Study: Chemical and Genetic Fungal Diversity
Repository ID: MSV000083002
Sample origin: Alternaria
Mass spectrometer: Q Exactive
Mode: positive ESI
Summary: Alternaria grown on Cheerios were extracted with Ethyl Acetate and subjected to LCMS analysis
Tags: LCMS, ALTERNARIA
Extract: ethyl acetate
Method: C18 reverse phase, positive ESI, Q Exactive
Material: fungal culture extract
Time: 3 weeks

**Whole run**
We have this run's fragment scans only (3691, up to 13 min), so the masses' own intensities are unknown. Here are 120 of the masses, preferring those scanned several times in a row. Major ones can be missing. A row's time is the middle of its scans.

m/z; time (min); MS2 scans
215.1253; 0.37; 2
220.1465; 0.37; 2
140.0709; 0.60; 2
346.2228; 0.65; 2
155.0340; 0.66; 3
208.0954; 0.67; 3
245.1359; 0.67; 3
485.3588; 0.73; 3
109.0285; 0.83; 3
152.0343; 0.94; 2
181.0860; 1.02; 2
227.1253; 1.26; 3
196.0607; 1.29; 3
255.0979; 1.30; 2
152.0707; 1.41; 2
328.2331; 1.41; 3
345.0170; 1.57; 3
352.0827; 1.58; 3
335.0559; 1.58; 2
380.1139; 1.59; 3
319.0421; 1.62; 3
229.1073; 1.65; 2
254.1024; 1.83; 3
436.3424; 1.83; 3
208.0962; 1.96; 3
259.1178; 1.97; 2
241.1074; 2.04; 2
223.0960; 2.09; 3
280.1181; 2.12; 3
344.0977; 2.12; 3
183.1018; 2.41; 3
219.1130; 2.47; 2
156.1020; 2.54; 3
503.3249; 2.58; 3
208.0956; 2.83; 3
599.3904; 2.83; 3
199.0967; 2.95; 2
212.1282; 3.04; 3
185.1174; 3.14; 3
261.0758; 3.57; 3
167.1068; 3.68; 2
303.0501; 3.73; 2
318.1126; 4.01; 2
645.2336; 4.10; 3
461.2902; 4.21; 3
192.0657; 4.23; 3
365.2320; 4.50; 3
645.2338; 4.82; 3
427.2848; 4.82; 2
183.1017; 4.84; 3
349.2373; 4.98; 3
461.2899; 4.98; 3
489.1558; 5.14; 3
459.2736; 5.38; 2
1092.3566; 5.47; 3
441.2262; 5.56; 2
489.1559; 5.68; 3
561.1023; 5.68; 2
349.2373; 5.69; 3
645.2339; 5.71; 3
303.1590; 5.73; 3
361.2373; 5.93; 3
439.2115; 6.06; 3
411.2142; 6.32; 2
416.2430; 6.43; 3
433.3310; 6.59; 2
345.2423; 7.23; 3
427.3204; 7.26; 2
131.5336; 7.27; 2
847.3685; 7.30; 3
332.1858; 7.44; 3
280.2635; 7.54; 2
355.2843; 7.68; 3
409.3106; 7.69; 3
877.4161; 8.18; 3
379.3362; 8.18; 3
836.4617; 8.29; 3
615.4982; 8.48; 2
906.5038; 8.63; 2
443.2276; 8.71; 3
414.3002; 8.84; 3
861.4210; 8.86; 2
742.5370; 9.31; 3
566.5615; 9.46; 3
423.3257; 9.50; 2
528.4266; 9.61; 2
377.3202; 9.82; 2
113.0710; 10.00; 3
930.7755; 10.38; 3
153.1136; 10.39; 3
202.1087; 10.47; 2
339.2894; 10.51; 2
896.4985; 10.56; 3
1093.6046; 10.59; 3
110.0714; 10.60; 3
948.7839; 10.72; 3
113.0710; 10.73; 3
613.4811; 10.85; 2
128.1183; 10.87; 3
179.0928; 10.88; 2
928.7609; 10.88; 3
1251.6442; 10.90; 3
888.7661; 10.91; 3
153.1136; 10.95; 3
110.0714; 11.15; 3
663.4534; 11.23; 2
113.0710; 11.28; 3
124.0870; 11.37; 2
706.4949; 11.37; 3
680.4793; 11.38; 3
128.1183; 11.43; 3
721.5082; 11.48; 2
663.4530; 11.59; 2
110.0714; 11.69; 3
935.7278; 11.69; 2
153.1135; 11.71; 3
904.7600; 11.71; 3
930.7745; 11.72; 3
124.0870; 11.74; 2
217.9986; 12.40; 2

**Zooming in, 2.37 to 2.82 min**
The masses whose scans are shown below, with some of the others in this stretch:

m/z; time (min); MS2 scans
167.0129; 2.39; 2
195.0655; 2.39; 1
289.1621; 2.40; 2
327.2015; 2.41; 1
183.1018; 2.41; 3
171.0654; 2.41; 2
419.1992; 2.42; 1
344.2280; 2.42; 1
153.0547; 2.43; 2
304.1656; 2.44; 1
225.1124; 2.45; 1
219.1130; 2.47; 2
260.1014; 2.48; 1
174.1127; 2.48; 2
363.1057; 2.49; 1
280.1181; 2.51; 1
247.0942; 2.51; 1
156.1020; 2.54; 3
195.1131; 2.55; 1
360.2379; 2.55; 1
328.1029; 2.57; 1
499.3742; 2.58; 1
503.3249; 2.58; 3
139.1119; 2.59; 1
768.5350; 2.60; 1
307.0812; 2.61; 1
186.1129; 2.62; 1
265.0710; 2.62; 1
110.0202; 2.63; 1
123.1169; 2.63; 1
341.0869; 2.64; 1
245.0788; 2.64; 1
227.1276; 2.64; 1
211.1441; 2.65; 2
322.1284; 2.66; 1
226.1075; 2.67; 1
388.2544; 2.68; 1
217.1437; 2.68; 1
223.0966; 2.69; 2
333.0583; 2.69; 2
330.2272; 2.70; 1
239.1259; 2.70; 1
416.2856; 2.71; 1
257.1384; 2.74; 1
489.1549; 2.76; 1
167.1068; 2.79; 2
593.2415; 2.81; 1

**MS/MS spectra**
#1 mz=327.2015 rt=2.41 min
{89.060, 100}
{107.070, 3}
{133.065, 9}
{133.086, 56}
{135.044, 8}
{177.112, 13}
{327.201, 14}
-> The ion is C14H31O8+. Confidence 1.00.
Annotated peaks:
  89.060 C4H9O2+
  133.065 C9H9O+
  133.086 C6H13O3+
  135.044 C8H7O2+
  177.112 C8H17O4+
  327.201 precursor

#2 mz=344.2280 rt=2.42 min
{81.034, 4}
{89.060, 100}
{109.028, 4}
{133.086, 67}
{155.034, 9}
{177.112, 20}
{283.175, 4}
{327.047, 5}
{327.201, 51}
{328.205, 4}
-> C14H30O8, seen as [M+NH4]+; assigned to heptaethylene glycol, OCCOCCOCCOCCOCCOCCOCCO. Confidence 0.95.
Structure candidates for C14H30O8 [M+NH4]+, most likely first:
  heptaethylene glycol, OCCOCCOCCOCCOCCOCCOCCO 95%
  other 5%
Annotated peaks:
  81.034 C5H5O+
  89.060 C4H9O2+ (*CCOCCO)
  133.086 C6H13O3+ (*CCOCCOCCO)
  155.034 C7H7O4+
  177.112 C8H17O4+ (*CCOCCOCCOCCO)
  327.201 C14H31O8+ (NH3 lost)

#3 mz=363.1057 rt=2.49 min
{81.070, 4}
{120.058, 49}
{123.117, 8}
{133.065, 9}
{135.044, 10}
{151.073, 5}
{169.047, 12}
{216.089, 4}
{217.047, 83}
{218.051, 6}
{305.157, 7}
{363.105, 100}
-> Ion C16H20NaO8+, likely [M+Na]+ of C16H20O8; structure open. Confidence 0.97.
Annotated peaks:
  81.070 C6H9+
  120.058 C8H8O+•
  123.117 C9H15+
  133.065 C9H9O+
  135.044 C8H7O2+
  151.073 C7H12NaO2+
  169.047 C6H10NaO4+
  217.047 C10H10NaO4+
  363.105 precursor

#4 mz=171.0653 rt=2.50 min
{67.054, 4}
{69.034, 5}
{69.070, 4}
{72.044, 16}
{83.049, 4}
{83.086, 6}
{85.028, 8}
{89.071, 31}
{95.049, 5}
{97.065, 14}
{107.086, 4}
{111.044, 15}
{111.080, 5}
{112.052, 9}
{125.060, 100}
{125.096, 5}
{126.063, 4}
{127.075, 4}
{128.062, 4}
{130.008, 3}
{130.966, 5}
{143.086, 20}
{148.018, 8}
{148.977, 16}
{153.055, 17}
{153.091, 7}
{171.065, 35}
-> Ion C8H11O4+, likely [M+H]+ of C8H10O4; structure open. Confidence 0.98.
Structure candidates for C8H10O4 [M+H]+, most likely first:
  Penicillic acid, C=C(C)C(=O)C(=CC(=O)O)OC 15%
  5-hydroxy-4-methoxy-5-prop-1-en-2-ylfuran-2-one, C=C(C)C1(O)OC(=O)C=C1OC 6%
  other 79%
Annotated peaks:
  67.054 C5H7+
  69.034 C4H5O+
  69.070 C5H9+
  83.086 C6H11+ (C2O4 lost)
  85.028 C4H5O2+ (C4H6O2 lost)
  95.049 C6H7O+ (C2H4O3 lost)
  97.065 C6H9O+ (C2H2O3 lost)
  111.044 C6H7O2+ (C2H4O2 lost)
  125.060 C7H9O2+ (CH2O2 lost)
  153.055 C8H9O3+ (H2O lost)
  171.065 precursor

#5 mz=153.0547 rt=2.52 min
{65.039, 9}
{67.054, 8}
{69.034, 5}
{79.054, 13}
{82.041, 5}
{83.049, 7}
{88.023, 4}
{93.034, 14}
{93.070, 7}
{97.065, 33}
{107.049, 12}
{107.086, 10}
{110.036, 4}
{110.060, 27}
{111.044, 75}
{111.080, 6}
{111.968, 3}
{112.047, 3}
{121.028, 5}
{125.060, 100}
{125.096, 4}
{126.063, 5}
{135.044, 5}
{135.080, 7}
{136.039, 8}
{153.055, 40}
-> Appears at about the same time as scan 4, and together they fit one molecule, C8H10O4, as [M+H]+ there and [M+H-H2O]+ here. The ion is then C8H9O3+.
Annotated peaks:
  65.039 C5H5+ (C3H4O3 lost)
  67.054 C5H7+ (C3H2O3 lost)
  69.034 C4H5O+ (C4H4O2 lost)
  79.054 C6H7+ (C2H2O3 lost)
  83.049 C5H7O+ (C3H2O2 lost)
  93.034 C6H5O+ (C2H4O2 lost)
  97.065 C6H9O+ (C2O2 lost)
  107.049 C7H7O+ (CH2O2 lost)
  111.044 C6H7O2+ (C2H2O lost)
  121.028 C7H5O2+ (CH4O lost)
  125.060 C7H9O2+ (CO lost)
  135.044 C8H7O2+ (H2O lost)
  153.055 precursor

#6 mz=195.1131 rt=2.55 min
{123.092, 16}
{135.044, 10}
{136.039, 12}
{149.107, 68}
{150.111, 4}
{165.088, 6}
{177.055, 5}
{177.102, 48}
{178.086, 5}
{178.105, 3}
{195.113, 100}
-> The ion is C10H15N2O2+. Confidence 0.99.
Structure candidates for C10H14N2O2 [M+H]+, most likely first:
  3-ethyl-4-(1H-imidazol-5-ylmethyl)oxolan-2-one, CCC1C(=O)OCC1Cc1cnc[nH]1 11%
  Laccarin, CC(O)=C1C(O)=NC2C1=NCCC2C 7%
  3-(4,5,6,7-tetrahydro-1H-benzimidazol-2-yl)propanoic acid, O=C(O)CCc1nc2c([nH]1)CCCC2 4%
  other 78%
Annotated peaks:
  123.092 C7H11N2+ (C3H4O2 lost)
  135.044 C8H7O2+ (C2H8N2 lost)
  136.039 C7H6NO2+ (C3H9N lost)
  149.107 C9H13N2+ (CH2O2 lost)
  177.102 C10H13N2O+ (H2O lost)
  178.086 C10H12NO2+ (NH3 lost)
  195.113 precursor

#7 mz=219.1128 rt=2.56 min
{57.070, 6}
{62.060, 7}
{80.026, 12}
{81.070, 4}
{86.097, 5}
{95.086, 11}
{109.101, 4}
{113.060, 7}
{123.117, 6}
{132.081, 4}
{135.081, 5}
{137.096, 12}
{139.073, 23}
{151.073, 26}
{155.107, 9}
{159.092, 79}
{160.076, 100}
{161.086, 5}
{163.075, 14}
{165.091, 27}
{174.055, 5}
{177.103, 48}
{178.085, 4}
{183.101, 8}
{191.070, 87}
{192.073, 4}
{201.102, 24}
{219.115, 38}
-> Ion C12H15N2O2+, likely [M+H]+ of C12H14N2O2; structure open. Confidence 0.94.
Annotated peaks:
  57.070 C4H9+
  62.060 C2H8NO+
  80.026 C5H4O+•
  81.070 C6H9+
  95.086 C7H11+
  109.101 C8H13+
  113.060 C6H9O2+
  123.117 C9H15+ (C3N2O2 lost)
  135.081 C9H11O+ (C3H4N2O lost)
  137.096 C9H13O+ (C3H2N2O lost)
  159.092 C10H11N2+ (C2H4O2 lost)
  160.076 C10H10NO+ (C2H5NO lost)
  163.075 C10H11O2+ (C2H4N2 lost)
  165.091 C10H13O2+ (C2H2N2 lost)
  174.055 C10H8NO2+ (C2H7N lost)
  177.103 C10H13N2O+ (C2H2O lost)
  201.102 C12H13N2O+ (H2O lost)
  219.115 precursor

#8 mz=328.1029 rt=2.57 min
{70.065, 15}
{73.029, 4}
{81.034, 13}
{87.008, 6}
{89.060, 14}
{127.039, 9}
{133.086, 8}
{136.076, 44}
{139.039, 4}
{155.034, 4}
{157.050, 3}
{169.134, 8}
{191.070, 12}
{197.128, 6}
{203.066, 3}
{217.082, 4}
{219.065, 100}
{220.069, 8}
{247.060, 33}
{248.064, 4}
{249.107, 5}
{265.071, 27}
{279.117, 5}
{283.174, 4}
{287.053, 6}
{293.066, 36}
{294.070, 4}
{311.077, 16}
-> The ion is C14H18NO8+. Confidence 1.00.
Annotated peaks:
  73.029 C3H5O2+
  81.034 C5H5O+
  87.008 C3H3O3+
  89.060 C4H9O2+
  127.039 C6H7O3+
  133.086 C6H13O3+
  139.039 C7H7O3+
  155.034 C7H7O4+
  191.070 C11H11O3+
  219.065 C12H11O4+
  247.060 C13H11O5+
  265.071 C13H13O6+ (CH5NO2 lost)
  293.066 C14H13O7+ (H2O + NH3 lost)
  311.077 C14H15O8+ (NH3 lost)

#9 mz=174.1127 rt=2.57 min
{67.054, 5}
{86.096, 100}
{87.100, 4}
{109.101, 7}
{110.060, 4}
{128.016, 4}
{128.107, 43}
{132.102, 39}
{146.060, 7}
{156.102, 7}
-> N-acetyl-l-leucine, C8H15NO3, [M+H]+, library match (level 2). SMILES CC(=O)NC(CC(C)C)C(=O)O The isomer N-Acetyl-D-allo-isoleucine (CCC(C)C(N=C(C)O)C(=O)O) fits about as well.
Annotated peaks:
  86.096 C5H12N+ (C3H4O3 lost)
  128.107 C7H14NO+ (CH2O2 lost)
  132.102 C6H14NO2+ (C2H2O lost)
  156.102 C8H14NO2+ (H2O lost)

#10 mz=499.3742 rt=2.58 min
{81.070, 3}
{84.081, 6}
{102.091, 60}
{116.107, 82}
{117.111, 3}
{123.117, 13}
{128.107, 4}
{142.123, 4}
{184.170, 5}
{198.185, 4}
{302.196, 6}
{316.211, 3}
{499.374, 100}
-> Ion C27H51N2O6+, likely [M+H]+ of C27H50N2O6; structure open. Confidence 0.97.
Annotated peaks:
  84.081 C5H10N+
  102.091 C5H12NO+
  116.107 C6H14NO+
  123.117 C9H15+
  128.107 C7H14NO+
  142.123 C8H16NO+
  184.170 C11H22NO+
  198.185 C12H24NO+
  302.196 C15H28NO5+
  499.374 precursor

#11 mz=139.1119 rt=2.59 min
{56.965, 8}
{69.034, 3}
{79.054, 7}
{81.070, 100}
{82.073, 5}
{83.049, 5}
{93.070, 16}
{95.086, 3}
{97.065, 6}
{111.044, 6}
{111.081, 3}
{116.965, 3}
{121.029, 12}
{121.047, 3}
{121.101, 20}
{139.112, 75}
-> The ion is C9H15O+. Confidence 1.00.
Annotated peaks:
  79.054 C6H7+ (C3H8O lost)
  81.070 C6H9+ (C3H6O lost)
  83.049 C5H7O+ (C4H8 lost)
  93.070 C7H9+ (C2H6O lost)
  97.065 C6H9O+ (C3H6 lost)
  121.101 C9H13+ (H2O lost)
  139.112 precursor

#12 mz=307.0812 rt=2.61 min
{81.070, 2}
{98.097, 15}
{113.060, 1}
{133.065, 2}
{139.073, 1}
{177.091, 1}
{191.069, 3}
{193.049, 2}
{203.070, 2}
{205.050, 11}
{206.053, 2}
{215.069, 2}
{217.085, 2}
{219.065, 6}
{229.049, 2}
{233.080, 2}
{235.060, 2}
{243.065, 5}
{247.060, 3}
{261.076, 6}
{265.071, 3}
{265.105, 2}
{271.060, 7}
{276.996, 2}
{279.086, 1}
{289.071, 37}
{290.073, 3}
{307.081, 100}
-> Ion C15H15O7+, likely [M+H]+ of C15H14O7; structure open. Confidence 0.92.
Annotated peaks:
  81.070 C6H9+
  133.065 C9H9O+
  191.069 C11H11O3+
  193.049 C10H9O4+
  203.070 C12H11O3+
  205.050 C11H9O4+
  217.085 C13H13O3+ (C2H2O4 lost)
  219.065 C12H11O4+ (C3H4O3 lost)
  229.049 C13H9O4+ (C2H6O3 lost)
  233.080 C13H13O4+ (C2H2O3 lost)
  235.060 C12H11O5+ (C3H4O2 lost)
  243.065 C14H11O4+ (CH2O2 + H2O lost)
  247.060 C13H11O5+ (C2H4O2 lost)
  261.076 C14H13O5+ (CH2O2 lost)
  265.071 C13H13O6+ (C2H2O lost)
  271.060 C15H11O5+ (2 H2O lost)
  289.071 C15H13O6+ (H2O lost)
  307.081 precursor

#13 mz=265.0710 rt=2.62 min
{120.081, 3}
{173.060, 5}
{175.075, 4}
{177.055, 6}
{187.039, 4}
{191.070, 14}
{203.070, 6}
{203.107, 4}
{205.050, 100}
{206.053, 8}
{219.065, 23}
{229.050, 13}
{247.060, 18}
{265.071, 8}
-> The ion is C13H13O6+. Confidence 1.00.
Annotated peaks:
  173.060 C11H9O2+ (C2H4O4 lost)
  175.075 C11H11O2+ (C2H2O4 lost)
  177.055 C10H9O3+ (C3H4O3 lost)
  191.070 C11H11O3+ (C2H2O3 lost)
  203.070 C12H11O3+ (CH2O3 lost)
  205.050 C11H9O4+ (C2H4O2 lost)
  219.065 C12H11O4+ (CH2O2 lost)
  229.050 C13H9O4+ (2 H2O lost)
  247.060 C13H11O5+ (H2O lost)
  265.071 precursor

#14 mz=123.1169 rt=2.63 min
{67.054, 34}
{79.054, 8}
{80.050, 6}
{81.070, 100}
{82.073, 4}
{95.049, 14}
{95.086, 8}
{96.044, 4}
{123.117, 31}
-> The ion is C9H15+. Confidence 1.00.
Annotated peaks:
  67.054 C5H7+ (C4H8 lost)
  79.054 C6H7+ (C3H8 lost)
  81.070 C6H9+ (C3H6 lost)
  95.086 C7H11+ (C2H4 lost)
  123.117 precursor

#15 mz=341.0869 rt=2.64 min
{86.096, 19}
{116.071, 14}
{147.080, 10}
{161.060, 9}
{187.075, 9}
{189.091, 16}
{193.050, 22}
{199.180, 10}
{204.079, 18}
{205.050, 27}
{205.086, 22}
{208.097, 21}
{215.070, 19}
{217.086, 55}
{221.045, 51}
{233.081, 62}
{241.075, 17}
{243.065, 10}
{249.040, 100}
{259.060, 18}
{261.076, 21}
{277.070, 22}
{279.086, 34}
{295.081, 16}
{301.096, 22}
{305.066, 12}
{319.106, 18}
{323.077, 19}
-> Formula C15H16O9 ([M+H]+), rings plus double bonds: 8. No structure assigned.
Annotated peaks:
  147.080 C10H11O+
  161.060 C10H9O2+
  187.075 C12H11O2+
  189.091 C12H13O2+
  193.050 C10H9O4+
  204.079 C12H12O3+•
  205.050 C11H9O4+
  205.086 C12H13O3+
  215.070 C13H11O3+
  217.086 C13H13O3+
  221.045 C11H9O5+
  233.081 C13H13O4+
  243.065 C14H11O4+
  249.040 C12H9O6+ (C3H8O3 lost)
  259.060 C14H11O5+
  261.076 C14H13O5+ (CH4O4 lost)
  277.070 C14H13O6+ (CH2O2 + H2O lost)
  279.086 C14H15O6+ (CH2O3 lost)
  295.081 C14H15O7+ (CH2O2 lost)
  305.066 C15H13O7+ (2 H2O lost)
  323.077 C15H15O8+ (H2O lost)

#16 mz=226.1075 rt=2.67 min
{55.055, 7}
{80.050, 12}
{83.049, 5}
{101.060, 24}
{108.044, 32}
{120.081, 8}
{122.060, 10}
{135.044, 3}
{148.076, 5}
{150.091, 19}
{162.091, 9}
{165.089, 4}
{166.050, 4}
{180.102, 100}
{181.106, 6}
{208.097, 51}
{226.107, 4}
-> Ion C11H16NO4+, likely [M+H]+ of C11H15NO4; structure open. Confidence 1.00.
Structure candidates for C11H15NO4 [M+H]+, most likely first:
  5-[2-formyl-5-(hydroxymethyl)pyrrol-1-yl]pentanoic acid, O=Cc1ccc(CO)n1CCCCC(=O)O (in silico) 11%
  other 89%
Annotated peaks:
  55.055 C4H7+
  80.050 C5H6N+
  83.049 C5H7O+
  101.060 C5H9O2+
  108.044 C6H6NO+
  120.081 C8H10N+
  122.060 C7H8NO+
  148.076 C9H10NO+ (C2H6O3 lost)
  150.091 C9H12NO+ (C2H4O3 lost)
  162.091 C10H12NO+ (CH2O2 + H2O lost)
  166.050 C8H8NO3+ (C3H8O lost)
  180.102 C10H14NO2+ (CH2O2 lost)
  208.097 C11H14NO3+ (H2O lost)
  226.107 precursor

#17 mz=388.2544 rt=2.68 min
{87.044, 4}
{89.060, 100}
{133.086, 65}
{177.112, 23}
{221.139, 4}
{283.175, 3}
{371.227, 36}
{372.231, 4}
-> C16H34O9, seen as [M+NH4]+; assigned to Octaethylene glycol, OCCOCCOCCOCCOCCOCCOCCOCCO. Confidence 0.91.
Structure candidates for C16H34O9 [M+NH4]+, most likely first:
  Octaethylene glycol, OCCOCCOCCOCCOCCOCCOCCOCCO 91%
  other 9%
Annotated peaks:
  89.060 C4H9O2+ (*CCOCCO)
  133.086 C6H13O3+ (*CCOCCOCCO)
  177.112 C8H17O4+ (*CCOCCOCCOCCO)
  371.227 C16H35O9+ (NH3 lost)

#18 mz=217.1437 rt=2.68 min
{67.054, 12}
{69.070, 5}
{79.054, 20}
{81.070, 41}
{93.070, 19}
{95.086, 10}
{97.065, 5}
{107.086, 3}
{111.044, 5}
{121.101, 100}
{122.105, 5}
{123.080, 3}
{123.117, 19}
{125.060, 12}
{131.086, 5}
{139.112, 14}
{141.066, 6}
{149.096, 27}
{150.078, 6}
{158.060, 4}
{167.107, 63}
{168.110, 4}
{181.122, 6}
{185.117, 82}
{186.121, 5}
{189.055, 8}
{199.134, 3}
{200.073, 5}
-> Ion C11H21O4+, likely [M+H]+ of C11H20O4; structure open. Confidence 0.98.
Annotated peaks:
  67.054 C5H7+
  69.070 C5H9+
  79.054 C6H7+
  81.070 C6H9+
  93.070 C7H9+
  95.086 C7H11+
  97.065 C6H9O+
  111.044 C6H7O2+
  121.101 C9H13+
  123.117 C9H15+ (C2H6O4 lost)
  131.086 C10H11+
  139.112 C9H15O+ (C2H6O3 lost)
  149.096 C10H13O+
  167.107 C10H15O2+
  181.122 C11H17O2+ (2 H2O lost)
  185.117 C10H17O3+ (CH4O lost)

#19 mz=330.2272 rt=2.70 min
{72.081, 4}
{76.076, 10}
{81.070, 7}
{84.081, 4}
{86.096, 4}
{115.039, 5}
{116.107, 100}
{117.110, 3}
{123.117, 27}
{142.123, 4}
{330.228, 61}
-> Ion C17H32NO5+, likely [M+H]+ of C17H31NO5; structure open. Confidence 0.96.
Structure candidates for C17H31NO5 [M+H]+, most likely first:
  COCCN1C(C)(C)CC(OC(=O)CCCC(=O)O)CC1(C)C (in silico) 9%
  COCCN1C(C)(C)CC(OC(=O)CCC(=O)OC)CC1(C)C (in silico) 6%
  other 85%
Annotated peaks:
  72.081 C4H10N+
  76.076 C3H10NO+
  81.070 C6H9+
  115.039 C5H7O3+
  116.107 C6H14NO+
  123.117 C9H15+
  330.228 precursor

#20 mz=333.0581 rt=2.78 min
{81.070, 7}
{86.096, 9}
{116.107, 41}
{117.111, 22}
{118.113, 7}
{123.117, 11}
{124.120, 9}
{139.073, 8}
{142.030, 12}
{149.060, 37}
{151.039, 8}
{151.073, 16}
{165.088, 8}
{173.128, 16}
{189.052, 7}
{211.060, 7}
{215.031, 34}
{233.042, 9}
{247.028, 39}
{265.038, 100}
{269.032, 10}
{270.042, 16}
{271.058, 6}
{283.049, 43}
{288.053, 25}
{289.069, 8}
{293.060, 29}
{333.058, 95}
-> Ion formula probably C14H14NaO8+. This ion alone may not settle the call. Some main peaks are unassigned, so the spectrum may be mixed.

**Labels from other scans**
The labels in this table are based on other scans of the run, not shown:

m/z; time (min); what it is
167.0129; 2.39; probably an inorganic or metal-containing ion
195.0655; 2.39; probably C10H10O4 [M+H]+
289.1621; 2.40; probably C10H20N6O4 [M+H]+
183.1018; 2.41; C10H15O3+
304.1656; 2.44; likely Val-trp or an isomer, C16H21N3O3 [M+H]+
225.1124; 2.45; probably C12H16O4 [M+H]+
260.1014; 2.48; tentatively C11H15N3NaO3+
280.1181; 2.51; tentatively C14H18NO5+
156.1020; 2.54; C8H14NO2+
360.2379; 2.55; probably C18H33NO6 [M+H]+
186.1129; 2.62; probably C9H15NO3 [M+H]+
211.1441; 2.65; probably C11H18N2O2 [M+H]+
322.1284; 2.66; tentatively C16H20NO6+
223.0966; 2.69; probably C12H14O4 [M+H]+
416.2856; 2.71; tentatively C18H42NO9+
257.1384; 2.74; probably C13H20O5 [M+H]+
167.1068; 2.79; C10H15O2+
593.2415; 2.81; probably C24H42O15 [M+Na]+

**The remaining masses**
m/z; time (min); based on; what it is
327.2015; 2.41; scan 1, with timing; probably [M+H]+ of the molecule that gives 344.2280 (heptaethylene glycol), usually a lab contaminant
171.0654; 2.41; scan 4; probably C8H10O4 [M+H]+
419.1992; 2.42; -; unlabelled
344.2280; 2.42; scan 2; heptaethylene glycol, C14H30O8 [M+NH4]+, usually a lab contaminant
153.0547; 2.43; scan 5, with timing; probably [M+H-H2O]+ of the molecule that gives 171.0654 (C8H10O4)
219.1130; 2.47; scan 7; probably C12H14N2O2 [M+H]+
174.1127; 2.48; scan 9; putatively N-acetyl-l-leucine or an isomer, C8H15NO3 [M+H]+
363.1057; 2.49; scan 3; probably C16H20O8 [M+Na]+
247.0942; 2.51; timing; probably [M+Na]+ of the molecule that gives 225.1124 (C12H16O4)
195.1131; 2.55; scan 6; C10H15N2O2+
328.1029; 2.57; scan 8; C14H18NO8+
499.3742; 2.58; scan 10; probably C27H50N2O6 [M+H]+
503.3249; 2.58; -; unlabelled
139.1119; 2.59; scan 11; C9H15O+
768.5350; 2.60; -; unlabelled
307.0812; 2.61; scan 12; probably C15H14O7 [M+H]+
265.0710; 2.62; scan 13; C13H13O6+
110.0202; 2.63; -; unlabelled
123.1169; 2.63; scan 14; C9H15+
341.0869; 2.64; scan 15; probably C15H16O9 [M+H]+
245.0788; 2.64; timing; probably [M+Na]+ of the molecule that gives 223.0966 (C12H14O4)
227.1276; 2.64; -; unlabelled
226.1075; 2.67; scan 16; probably C11H15NO4 [M+H]+
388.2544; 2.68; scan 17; Octaethylene glycol, C16H34O9 [M+NH4]+, usually a lab contaminant
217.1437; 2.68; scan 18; probably C11H20O4 [M+H]+
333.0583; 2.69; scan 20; tentatively C14H14NaO8+ (the spectrum may be mixed)
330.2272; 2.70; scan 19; probably C17H31NO5 [M+H]+
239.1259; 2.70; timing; probably [M+Na]+ of the molecule that gives 217.1437 (C11H20O4)
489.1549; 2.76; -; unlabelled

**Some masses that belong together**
- At 2.41 min, 2 masses probably come from one molecule, C8H10O4: 171.0654 [M+H]+ and 153.0547 [M+H-H2O]+.
- At 2.42 min, 2 masses probably come from one molecule, heptaethylene glycol (C14H30O8), usually a lab contaminant: 344.2280 [M+NH4]+ and 327.2015 [M+H]+.
- At 2.45 min, 2 masses probably come from one molecule, C12H16O4: 225.1124 [M+H]+ and 247.0942 [M+Na]+.
- At 2.68 min, 2 masses probably come from one molecule, C11H20O4: 217.1437 [M+H]+ and 239.1259 [M+Na]+.
- At 2.69 min, 2 masses probably come from one molecule, C12H14O4: 223.0966 [M+H]+ and 245.0788 [M+Na]+.